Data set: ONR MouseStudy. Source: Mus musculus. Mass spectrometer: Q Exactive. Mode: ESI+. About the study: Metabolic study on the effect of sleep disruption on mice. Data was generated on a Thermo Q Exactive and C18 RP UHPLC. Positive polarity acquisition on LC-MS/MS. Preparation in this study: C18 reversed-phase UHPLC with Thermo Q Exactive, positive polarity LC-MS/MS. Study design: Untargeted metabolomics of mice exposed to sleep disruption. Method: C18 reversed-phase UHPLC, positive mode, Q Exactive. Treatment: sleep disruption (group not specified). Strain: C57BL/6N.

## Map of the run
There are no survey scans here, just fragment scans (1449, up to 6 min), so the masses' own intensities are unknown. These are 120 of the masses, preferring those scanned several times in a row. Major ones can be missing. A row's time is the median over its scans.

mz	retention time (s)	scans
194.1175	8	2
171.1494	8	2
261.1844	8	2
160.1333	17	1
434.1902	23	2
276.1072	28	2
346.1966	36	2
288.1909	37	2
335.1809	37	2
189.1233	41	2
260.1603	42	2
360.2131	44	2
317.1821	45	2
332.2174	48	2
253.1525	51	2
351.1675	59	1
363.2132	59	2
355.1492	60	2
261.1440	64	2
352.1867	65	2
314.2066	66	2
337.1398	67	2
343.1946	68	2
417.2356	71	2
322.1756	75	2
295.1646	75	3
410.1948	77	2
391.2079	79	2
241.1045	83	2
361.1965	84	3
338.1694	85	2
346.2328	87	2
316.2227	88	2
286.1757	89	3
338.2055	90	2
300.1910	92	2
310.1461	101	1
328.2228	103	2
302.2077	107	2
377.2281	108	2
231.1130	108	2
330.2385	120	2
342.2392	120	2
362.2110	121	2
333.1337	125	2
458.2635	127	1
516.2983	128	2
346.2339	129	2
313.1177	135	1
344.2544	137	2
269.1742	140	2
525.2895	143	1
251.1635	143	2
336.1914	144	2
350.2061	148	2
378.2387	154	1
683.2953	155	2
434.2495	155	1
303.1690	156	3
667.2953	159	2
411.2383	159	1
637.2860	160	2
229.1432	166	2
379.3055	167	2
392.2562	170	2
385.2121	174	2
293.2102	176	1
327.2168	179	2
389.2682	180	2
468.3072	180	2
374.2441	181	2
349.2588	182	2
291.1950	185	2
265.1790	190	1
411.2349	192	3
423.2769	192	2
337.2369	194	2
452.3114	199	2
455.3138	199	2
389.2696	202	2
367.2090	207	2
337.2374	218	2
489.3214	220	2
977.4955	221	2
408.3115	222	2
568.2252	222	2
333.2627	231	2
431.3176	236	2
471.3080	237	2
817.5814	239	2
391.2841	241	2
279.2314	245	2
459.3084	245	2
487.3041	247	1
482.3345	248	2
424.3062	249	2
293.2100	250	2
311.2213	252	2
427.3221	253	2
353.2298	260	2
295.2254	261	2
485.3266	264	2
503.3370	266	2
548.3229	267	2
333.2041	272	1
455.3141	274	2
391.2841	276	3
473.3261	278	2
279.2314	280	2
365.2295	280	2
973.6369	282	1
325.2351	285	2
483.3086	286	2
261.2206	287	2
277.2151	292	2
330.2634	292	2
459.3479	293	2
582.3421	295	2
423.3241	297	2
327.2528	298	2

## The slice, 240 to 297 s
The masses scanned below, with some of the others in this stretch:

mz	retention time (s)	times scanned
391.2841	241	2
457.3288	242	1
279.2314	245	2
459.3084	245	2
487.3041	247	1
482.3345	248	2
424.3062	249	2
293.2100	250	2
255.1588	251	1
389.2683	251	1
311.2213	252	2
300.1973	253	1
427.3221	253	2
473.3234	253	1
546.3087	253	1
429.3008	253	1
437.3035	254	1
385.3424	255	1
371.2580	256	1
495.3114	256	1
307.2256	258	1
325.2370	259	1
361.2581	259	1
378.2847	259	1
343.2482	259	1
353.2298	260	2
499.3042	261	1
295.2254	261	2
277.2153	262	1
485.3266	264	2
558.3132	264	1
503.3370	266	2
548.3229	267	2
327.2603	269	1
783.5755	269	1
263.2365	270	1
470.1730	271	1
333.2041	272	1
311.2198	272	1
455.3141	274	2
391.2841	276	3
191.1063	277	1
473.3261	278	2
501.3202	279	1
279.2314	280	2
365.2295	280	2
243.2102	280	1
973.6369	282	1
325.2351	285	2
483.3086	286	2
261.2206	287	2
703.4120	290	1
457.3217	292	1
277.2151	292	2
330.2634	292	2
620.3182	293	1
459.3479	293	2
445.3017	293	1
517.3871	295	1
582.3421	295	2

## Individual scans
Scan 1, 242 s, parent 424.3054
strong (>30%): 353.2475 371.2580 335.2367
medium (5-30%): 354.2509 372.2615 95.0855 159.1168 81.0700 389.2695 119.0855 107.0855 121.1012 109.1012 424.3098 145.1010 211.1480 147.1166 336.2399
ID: Tentative: 3-Dehydrocholic acid (C24H38O5, [M+NH4]+), CC(CCC(=O)O)C1CCC2C3C(O)CC4CC(=O)CCC4(C)C3CC(O)C12C, or a close isomer. Belongs to Lipids and lipid-like molecules > Steroids and steroid derivatives.
Fragment ions: 81.0700 C6H9+; 95.0855 C7H11+; 107.0855 C8H11+; 119.0855 C9H11+; 145.1010 C11H13+; 147.1166 C11H15+; 159.1168 C12H15+; 211.1480 C16H19+; 335.2367 C24H31O+; 353.2475 C24H33O2+; 371.2580 C24H35O3+ (2 H2O + NH3 lost); 424.3098 C24H42NO5+ (precursor)

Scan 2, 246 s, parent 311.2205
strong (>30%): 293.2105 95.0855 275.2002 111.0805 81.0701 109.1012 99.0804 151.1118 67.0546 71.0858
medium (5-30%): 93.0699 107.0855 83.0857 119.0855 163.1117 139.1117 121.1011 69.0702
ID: Composition C18H31O4+; not identified further.
Fragment ions: 67.0546 C5H7+; 69.0702 C5H9+; 71.0858 C5H11+; 81.0701 C6H9+; 83.0857 C6H11+; 93.0699 C7H9+; 95.0855 C7H11+; 99.0804 C6H11O+; 107.0855 C8H11+; 109.1012 C8H13+; 111.0805 C7H11O+; 119.0855 C9H11+ (C9H20O4 lost); 139.1117 C9H15O+ (C9H16O3 lost); 151.1118 C10H15O+ (C8H16O3 lost); 163.1117 C11H15O+ (C7H16O3 lost); 275.2002 C18H27O2+ (2 H2O lost); 293.2105 C18H29O3+ (H2O lost)

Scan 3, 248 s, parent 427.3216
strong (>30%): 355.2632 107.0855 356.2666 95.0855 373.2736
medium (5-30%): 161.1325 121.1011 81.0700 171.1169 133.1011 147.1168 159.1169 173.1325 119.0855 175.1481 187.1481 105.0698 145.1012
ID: Composition C28H43O3+; not identified further.
Fragment ions: 81.0700 C6H9+; 95.0855 C7H11+; 105.0698 C8H9+; 107.0855 C8H11+; 119.0855 C9H11+; 145.1012 C11H13+; 147.1168 C11H15+; 159.1169 C12H15+; 161.1325 C12H17+; 171.1169 C13H15+; 173.1325 C13H17+; 175.1481 C13H19+; 187.1481 C14H19+; 355.2632 C24H35O2+ (C4H8O lost); 373.2736 C24H37O3+ (C4H6 lost)

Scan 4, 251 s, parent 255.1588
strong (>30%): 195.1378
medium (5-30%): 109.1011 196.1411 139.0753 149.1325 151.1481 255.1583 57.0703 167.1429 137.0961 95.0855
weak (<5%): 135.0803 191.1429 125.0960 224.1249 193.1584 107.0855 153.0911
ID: C14H23O4+; most likely C14H22O4 as [M+H]+. No structure assigned.
Fragment ions: 57.0703 C4H9+ (C10H14O4 lost); 95.0855 C7H11+ (C7H12O4 lost); 109.1011 C8H13+ (C6H10O4 lost); 135.0803 C9H11O+ (C5H12O3 lost); 137.0961 C9H13O+ (C5H10O3 lost); 139.0753 C8H11O2+ (C6H12O2 lost); 149.1325 C11H17+ (C3H6O4 lost); 151.1481 C11H19+ (C3H4O4 lost); 167.1429 C11H19O+ (C3H4O3 lost); 195.1378 C12H19O2+ (C2H4O2 lost); 255.1583 C14H23O4+ (precursor)

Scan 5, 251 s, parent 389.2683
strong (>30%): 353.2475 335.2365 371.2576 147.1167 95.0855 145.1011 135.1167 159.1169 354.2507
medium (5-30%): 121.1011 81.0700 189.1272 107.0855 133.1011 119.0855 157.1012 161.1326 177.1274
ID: Elutes with scan 1, and the two masses fit one molecule, C24H38O5, as [M+NH4]+ there and [M+H-H2O]+ here. That would make the ion C24H37O4+.
Fragment ions: 81.0700 C6H9+; 95.0855 C7H11+; 107.0855 C8H11+; 119.0855 C9H11+; 135.1167 C10H15+; 145.1011 C11H13+; 147.1167 C11H15+; 157.1012 C12H13+; 159.1169 C12H15+; 161.1326 C12H17+; 177.1274 C12H17O+; 189.1272 C13H17O+; 335.2365 C24H31O+ (3 H2O lost); 353.2475 C24H33O2+ (2 H2O lost); 371.2576 C24H35O3+ (H2O lost)

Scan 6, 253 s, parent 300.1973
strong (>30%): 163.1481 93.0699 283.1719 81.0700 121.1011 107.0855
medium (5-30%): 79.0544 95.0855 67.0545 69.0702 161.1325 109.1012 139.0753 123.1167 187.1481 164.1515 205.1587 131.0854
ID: Composition C16H30NO2S+; not identified further.
Fragment ions: 67.0545 C5H7+; 69.0702 C5H9+; 79.0544 C6H7+; 81.0700 C6H9+; 93.0699 C7H9+; 95.0855 C7H11+; 107.0855 C8H11+ (C8H19NO2S lost); 109.1012 C8H13+ (C8H17NO2S lost); 123.1167 C9H15+ (C7H15NO2S lost); 131.0854 C10H11+; 139.0753 C8H11O2+ (C8H19NS lost); 161.1325 C12H17+; 163.1481 C12H19+ (C4H11NO2S lost); 187.1481 C14H19+; 205.1587 C14H21O+; 283.1719 C16H27O2S+ (NH3 lost)

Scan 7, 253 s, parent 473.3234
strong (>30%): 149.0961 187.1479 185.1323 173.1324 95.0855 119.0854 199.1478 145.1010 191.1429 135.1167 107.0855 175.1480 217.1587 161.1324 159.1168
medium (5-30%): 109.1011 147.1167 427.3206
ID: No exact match. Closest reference: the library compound, C=C(C)C1CCC2(C(=O)O)CCC3(C)C(CCC4C5(C)CCC(=O)C(C)(C)C5C(O)CC43C)C12 ([M+H]+ 471.3469), shifted by +1.9793 (+O -CH2). That gives C29H44O5 ([M+H]+). The scaffold is a hypothesis.
Fragment ions: 95.0855 C7H11+; 107.0855 C8H11+; 109.1011 C8H13+; 119.0854 C9H11+; 135.1167 C10H15+; 145.1010 C11H13+; 147.1167 C11H15+; 149.0961 C10H13O+; 159.1168 C12H15+; 161.1324 C12H17+; 173.1324 C13H17+; 175.1480 C13H19+; 185.1323 C14H17+; 187.1479 C14H19+; 191.1429 C13H19O+; 199.1478 C15H19+; 217.1587 C15H21O+

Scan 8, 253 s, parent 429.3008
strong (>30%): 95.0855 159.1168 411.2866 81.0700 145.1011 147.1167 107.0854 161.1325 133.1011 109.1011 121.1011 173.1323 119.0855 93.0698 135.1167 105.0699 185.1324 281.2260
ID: Composition C27H41O4+; not identified further.
Fragment ions: 81.0700 C6H9+; 93.0698 C7H9+; 95.0855 C7H11+; 105.0699 C8H9+; 107.0854 C8H11+; 109.1011 C8H13+; 119.0855 C9H11+; 135.1167 C10H15+; 145.1011 C11H13+; 147.1167 C11H15+; 159.1168 C12H15+; 161.1325 C12H17+; 173.1323 C13H17+; 185.1324 C14H17+; 281.2260 C21H29+ (C6H12O4 lost)

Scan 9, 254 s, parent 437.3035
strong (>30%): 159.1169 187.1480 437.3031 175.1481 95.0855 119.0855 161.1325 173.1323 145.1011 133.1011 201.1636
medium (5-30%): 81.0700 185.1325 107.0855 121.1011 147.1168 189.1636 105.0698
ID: Elutes with scan 7, and the two masses fit one molecule, C29H44O5, as [M+H]+ there and [M+H-2H2O]+ here. So this ion is probably C29H41O3+.
Fragment ions: 81.0700 C6H9+; 95.0855 C7H11+; 105.0698 C8H9+; 107.0855 C8H11+; 119.0855 C9H11+; 145.1011 C11H13+; 147.1168 C11H15+; 159.1169 C12H15+; 161.1325 C12H17+; 173.1323 C13H17+; 175.1481 C13H19+; 185.1325 C14H17+; 187.1480 C14H19+; 189.1636 C14H21+; 201.1636 C15H21+; 437.3031 C29H41O3+ (precursor)

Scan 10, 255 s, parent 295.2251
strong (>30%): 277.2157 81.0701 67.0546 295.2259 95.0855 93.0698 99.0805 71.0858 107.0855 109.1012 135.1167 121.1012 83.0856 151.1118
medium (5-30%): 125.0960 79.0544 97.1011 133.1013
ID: Composition C18H31O3+; not identified further.
Fragment ions: 67.0546 C5H7+; 71.0858 C5H11+; 79.0544 C6H7+; 81.0701 C6H9+; 83.0856 C6H11+; 93.0698 C7H9+; 95.0855 C7H11+; 97.1011 C7H13+ (C11H18O3 lost); 99.0805 C6H11O+ (C12H20O2 lost); 107.0855 C8H11+ (C10H20O3 lost); 109.1012 C8H13+ (C10H18O3 lost); 125.0960 C8H13O+ (C10H18O2 lost); 135.1167 C10H15+ (C8H16O3 lost); 151.1118 C10H15O+ (C8H16O2 lost); 277.2157 C18H29O2+ (H2O lost); 295.2259 C18H31O3+ (precursor)

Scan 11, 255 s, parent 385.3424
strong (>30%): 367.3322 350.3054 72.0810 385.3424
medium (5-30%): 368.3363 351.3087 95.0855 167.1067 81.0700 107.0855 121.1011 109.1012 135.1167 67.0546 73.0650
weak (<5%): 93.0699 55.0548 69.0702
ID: C22H45N2O3+; most likely C22H44N2O3 as [M+H]+. No structure assigned.
Fragment ions: 55.0548 C4H7+; 67.0546 C5H7+; 69.0702 C5H9+; 72.0810 C4H10N+; 73.0650 C4H9O+; 81.0700 C6H9+; 93.0699 C7H9+; 95.0855 C7H11+; 107.0855 C8H11+; 109.1012 C8H13+; 135.1167 C10H15+; 167.1067 C10H15O2+; 350.3054 C22H40NO2+ (H2O + NH3 lost); 367.3322 C22H43N2O2+ (H2O lost); 385.3424 C22H45N2O3+ (precursor)

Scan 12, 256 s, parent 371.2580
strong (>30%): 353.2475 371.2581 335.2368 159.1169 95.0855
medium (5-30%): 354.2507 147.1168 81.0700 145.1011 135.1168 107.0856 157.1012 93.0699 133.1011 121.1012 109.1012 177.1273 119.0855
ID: Composition C24H35O3+; not identified further. Likely class: Steroids and steroid derivatives. May be an in-source fragment.
Fragment ions: 81.0700 C6H9+; 93.0699 C7H9+; 95.0855 C7H11+; 107.0856 C8H11+; 109.1012 C8H13+; 119.0855 C9H11+; 135.1168 C10H15+; 145.1011 C11H13+; 147.1168 C11H15+; 157.1012 C12H13+; 159.1169 C12H15+; 177.1273 C12H17O+ (C12H18O2 lost); 335.2368 C24H31O+ (2 H2O lost); 353.2475 C24H33O2+ (H2O lost); 371.2581 C24H35O3+ (precursor)

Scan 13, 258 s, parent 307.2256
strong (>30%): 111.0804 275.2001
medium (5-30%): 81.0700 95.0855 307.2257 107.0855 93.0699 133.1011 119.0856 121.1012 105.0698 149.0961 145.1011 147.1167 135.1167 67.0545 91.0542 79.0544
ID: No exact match. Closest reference: FA 18:2;O3 ([M+H-2H2O]+ 293.2111), shifted by +14.0157 (+CH2). Ion formula C19H31O3+. Reads as one more CH2 (methylated form or homolog). The link is tentative.
Fragment ions: 67.0545 C5H7+; 79.0544 C6H7+; 81.0700 C6H9+; 91.0542 C7H7+; 93.0699 C7H9+; 95.0855 C7H11+; 105.0698 C8H9+; 107.0855 C8H11+; 111.0804 C7H11O+ (C12H20O2 lost); 119.0856 C9H11+ (C10H20O3 lost); 135.1167 C10H15+ (C9H16O3 lost); 145.1011 C11H13+ (C8H18O3 lost); 147.1167 C11H15+ (C8H16O3 lost); 149.0961 C10H13O+ (C9H18O2 lost); 275.2001 C18H27O2+ (CH4O lost); 307.2257 C19H31O3+ (precursor)

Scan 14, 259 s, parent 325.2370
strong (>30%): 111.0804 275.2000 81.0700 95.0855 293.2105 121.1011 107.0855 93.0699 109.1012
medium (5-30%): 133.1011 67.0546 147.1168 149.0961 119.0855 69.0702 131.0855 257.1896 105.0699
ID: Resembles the [M+H-H2O]+ spectrum of FA 18:2;O3 (m/z 311.2217); the precursor differs by +CH2. Ion formula C19H33O4+. Probably one more CH2 (methylated form or homolog); the site is not known. Treat the relationship as a lead only.
Fragment ions: 67.0546 C5H7+; 69.0702 C5H9+; 81.0700 C6H9+; 93.0699 C7H9+; 95.0855 C7H11+; 105.0699 C8H9+; 107.0855 C8H11+; 109.1012 C8H13+; 111.0804 C7H11O+; 119.0855 C9H11+; 131.0855 C10H11+; 147.1168 C11H15+ (C8H18O4 lost); 149.0961 C10H13O+ (C9H20O3 lost); 257.1896 C18H25O+; 275.2000 C18H27O2+; 293.2105 C18H29O3+ (CH4O lost)

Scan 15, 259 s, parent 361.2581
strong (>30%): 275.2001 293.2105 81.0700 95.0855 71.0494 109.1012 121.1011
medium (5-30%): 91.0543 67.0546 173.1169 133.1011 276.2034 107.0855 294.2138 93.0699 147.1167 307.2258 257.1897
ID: Tentatively the lipid FA 18:1;O4 methyl ester (C19H36O6, [M+H]+).
Fragment ions: 67.0546 C5H7+; 71.0494 C4H7O+; 81.0700 C6H9+; 91.0543 C7H7+; 93.0699 C7H9+; 95.0855 C7H11+; 107.0855 C8H11+; 109.1012 C8H13+; 147.1167 C11H15+; 173.1169 C9H17O3+ (C10H20O3 lost); 257.1897 C18H25O+; 275.2001 C18H27O2+; 293.2105 C18H29O3+; 307.2258 C19H31O3+ (3 H2O lost)

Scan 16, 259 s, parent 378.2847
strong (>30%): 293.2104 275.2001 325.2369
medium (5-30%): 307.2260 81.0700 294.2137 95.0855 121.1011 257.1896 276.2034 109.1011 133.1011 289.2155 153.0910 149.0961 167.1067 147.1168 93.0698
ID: Appears at about the same time as scan 15, and together they fit one molecule, C19H36O6, as [M+H]+ there and [M+NH4]+ here. That would make the ion C19H40NO6+.
Fragment ions: 81.0700 C6H9+; 93.0698 C7H9+; 95.0855 C7H11+; 109.1011 C8H13+; 147.1168 C11H15+; 149.0961 C10H13O+; 153.0910 C9H13O2+; 167.1067 C10H15O2+; 275.2001 C18H27O2+; 289.2155 C19H29O2+; 293.2104 C18H29O3+; 307.2260 C19H31O3+; 325.2369 C19H33O4+ (2 H2O + NH3 lost)

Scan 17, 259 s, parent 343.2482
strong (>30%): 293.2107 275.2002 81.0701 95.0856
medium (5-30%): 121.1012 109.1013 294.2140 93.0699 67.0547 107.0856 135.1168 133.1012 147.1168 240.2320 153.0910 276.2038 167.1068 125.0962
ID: Appears at about the same time as scan 15, and the two masses fit one molecule, C19H36O6, as [M+H]+ there and [M+H-H2O]+ here. So this ion is probably C19H35O5+.
Fragment ions: 67.0547 C5H7+; 81.0701 C6H9+; 93.0699 C7H9+; 95.0856 C7H11+; 107.0856 C8H11+; 109.1013 C8H13+; 125.0962 C8H13O+; 135.1168 C10H15+; 147.1168 C11H15+; 153.0910 C9H13O2+ (C10H22O3 lost); 167.1068 C10H15O2+ (C9H20O3 lost); 275.2002 C18H27O2+; 293.2107 C18H29O3+
Structure candidates for C19H34O5 [M+H]+, most likely first: 0.09 13-Hydroxy-9-methoxy-10-oxo-11-octadecenoic acid, CCCCCC(O)C=CC(=O)C(CCCCCCCC(=O)O)OC; 0.91 something else

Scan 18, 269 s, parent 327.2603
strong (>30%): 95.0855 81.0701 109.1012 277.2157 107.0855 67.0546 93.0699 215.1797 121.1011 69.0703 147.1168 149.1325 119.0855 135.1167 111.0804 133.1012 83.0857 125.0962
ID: Low-mass fragments fit 125.0962 C8H13O+, 119.0855 C9H11+, 109.1012 C8H13+, 107.0855 C8H11+, 95.0855 C7H11+, 93.0699 C7H9+, 83.0857 C6H11+, 81.0701 C6H9+, 69.0703 C5H9+, 67.0546 C5H7+.

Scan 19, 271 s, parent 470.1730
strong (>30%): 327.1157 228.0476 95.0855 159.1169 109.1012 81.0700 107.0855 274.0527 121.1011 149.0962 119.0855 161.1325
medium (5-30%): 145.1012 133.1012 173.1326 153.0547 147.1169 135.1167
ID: Low-mass fragments fit 173.1326 C13H17+, 161.1325 C12H17+, 159.1169 C12H15+, 153.0547 C8H9O3+, 149.0962 C10H13O+, 147.1169 C11H15+, 145.1012 C11H13+, 135.1167 C10H15+, 119.0855 C9H11+, 109.1012 C8H13+, 107.0855 C8H11+, 95.0855 C7H11+, 81.0700 C6H9+.

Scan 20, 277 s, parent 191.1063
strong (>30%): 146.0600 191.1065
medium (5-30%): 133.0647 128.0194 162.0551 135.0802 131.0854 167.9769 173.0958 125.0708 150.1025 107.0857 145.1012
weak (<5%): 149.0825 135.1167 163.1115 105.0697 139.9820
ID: Best ion formula, uncertain: C12H15O2+. May be an in-source fragment. Some main peaks are unassigned, so the spectrum may be mixed.

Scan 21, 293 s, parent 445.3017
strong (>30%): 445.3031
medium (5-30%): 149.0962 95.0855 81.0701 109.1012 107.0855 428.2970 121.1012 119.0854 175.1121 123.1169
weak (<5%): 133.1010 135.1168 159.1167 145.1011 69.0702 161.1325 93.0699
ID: Best ion formula, uncertain: C24H42N2NaO4+. Another ion of the same compound would help confirm this.
Fragment ions: 69.0702 C5H9+; 81.0701 C6H9+; 93.0699 C7H9+; 95.0855 C7H11+; 107.0855 C8H11+; 109.1012 C8H13+; 119.0854 C9H11+; 123.1169 C9H15+; 135.1168 C10H15+; 145.1011 C11H13+; 149.0962 C10H13O+; 159.1167 C12H15+; 161.1325 C12H17+; 175.1121 C12H15O+; 445.3031 C24H42N2NaO4+ (precursor)

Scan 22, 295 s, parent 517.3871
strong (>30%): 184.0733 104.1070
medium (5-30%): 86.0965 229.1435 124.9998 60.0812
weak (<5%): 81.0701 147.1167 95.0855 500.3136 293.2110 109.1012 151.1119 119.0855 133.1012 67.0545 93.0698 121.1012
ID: Low-mass fragments fit 104.1070 C5H14NO+, 86.0965 C5H12N+, 60.0812 C3H10N+.

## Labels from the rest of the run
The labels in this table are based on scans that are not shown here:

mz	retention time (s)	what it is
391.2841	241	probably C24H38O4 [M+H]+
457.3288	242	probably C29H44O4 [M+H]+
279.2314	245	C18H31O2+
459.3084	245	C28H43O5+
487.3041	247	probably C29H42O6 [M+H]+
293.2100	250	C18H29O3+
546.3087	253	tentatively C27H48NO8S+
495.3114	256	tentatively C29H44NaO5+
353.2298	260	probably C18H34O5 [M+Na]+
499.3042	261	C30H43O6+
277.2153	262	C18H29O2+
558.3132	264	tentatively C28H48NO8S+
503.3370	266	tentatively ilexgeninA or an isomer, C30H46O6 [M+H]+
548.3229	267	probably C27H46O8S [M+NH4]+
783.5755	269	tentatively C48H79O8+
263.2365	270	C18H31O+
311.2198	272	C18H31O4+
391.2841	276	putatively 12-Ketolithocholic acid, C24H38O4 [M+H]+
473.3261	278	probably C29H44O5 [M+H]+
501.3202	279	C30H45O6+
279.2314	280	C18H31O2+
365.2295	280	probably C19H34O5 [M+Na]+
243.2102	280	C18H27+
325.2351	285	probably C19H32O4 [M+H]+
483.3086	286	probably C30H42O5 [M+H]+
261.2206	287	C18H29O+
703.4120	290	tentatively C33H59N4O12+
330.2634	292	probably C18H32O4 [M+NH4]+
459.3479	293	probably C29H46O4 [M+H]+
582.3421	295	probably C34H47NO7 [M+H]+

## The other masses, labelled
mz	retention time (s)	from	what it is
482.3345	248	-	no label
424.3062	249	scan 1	tentatively 3-Dehydrocholic acid or an isomer, C24H38O5 [M+NH4]+
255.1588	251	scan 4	probably C14H22O4 [M+H]+
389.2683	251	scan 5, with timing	probably [M+H-H2O]+ of the molecule that gives 424.3062 (tentatively 3-Dehydrocholic acid or an isomer)
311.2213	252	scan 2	C18H31O4+
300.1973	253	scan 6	C16H30NO2S+
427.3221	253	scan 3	C28H43O3+
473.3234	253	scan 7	probably C29H44O5 [M+H]+
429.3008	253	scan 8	C27H41O4+
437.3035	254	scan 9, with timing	probably [M+H-2H2O]+ of the molecule that gives 473.3234 (C29H44O5)
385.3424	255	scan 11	probably C22H44N2O3 [M+H]+
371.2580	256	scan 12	C24H35O3+
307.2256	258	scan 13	C19H31O3+
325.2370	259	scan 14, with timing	probably [M+H-2H2O]+ of the molecule that gives 361.2581 (tentatively FA 18:1;O4 methyl ester)
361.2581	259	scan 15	tentatively FA 18:1;O4 methyl ester, C19H36O6 [M+H]+
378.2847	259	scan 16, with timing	probably [M+NH4]+ of the molecule that gives 361.2581 (tentatively FA 18:1;O4 methyl ester)
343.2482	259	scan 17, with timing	probably [M+H-H2O]+ of the molecule that gives 361.2581 (tentatively FA 18:1;O4 methyl ester)
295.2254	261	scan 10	C18H31O3+
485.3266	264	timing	probably [M+H-H2O]+ of the molecule that gives 503.3370 (tentatively ilexgeninA or an isomer)
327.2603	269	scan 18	no label
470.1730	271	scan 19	no label
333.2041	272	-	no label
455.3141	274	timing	probably [M+H-H2O]+ of the molecule that gives 473.3261 (C29H44O5)
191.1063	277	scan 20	tentatively C12H15O2+ (the spectrum may be mixed)
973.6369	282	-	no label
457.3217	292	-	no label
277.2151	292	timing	probably [M+H-2H2O]+ of the molecule that gives 330.2634 (C18H32O4)
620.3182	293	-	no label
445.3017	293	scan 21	tentatively C24H42N2NaO4+
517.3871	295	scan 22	no label

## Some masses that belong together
- At 249 s, 2 masses probably come from one molecule, tentatively 3-Dehydrocholic acid or an isomer (C24H38O5): 424.3062 [M+NH4]+ and 389.2683 [M+H-H2O]+.
- At 253 s, 2 masses probably come from one molecule, C29H44O5: 473.3234 [M+H]+ and 437.3035 [M+H-2H2O]+.
- At 259 s, 4 masses probably come from one molecule, tentatively FA 18:1;O4 methyl ester (C19H36O6): 361.2581 [M+H]+, 378.2847 [M+NH4]+, 343.2482 [M+H-H2O]+ and 325.2370 [M+H-2H2O]+.
- At 266 s, 2 masses probably come from one molecule, tentatively ilexgeninA or an isomer (C30H46O6): 503.3370 [M+H]+ and 485.3266 [M+H-H2O]+.
- At 278 s, 2 masses probably come from one molecule, C29H44O5: 473.3261 [M+H]+ and 455.3141 [M+H-H2O]+.
- At 292 s, 2 masses probably come from one molecule, C18H32O4: 330.2634 [M+NH4]+ and 277.2151 [M+H-2H2O]+.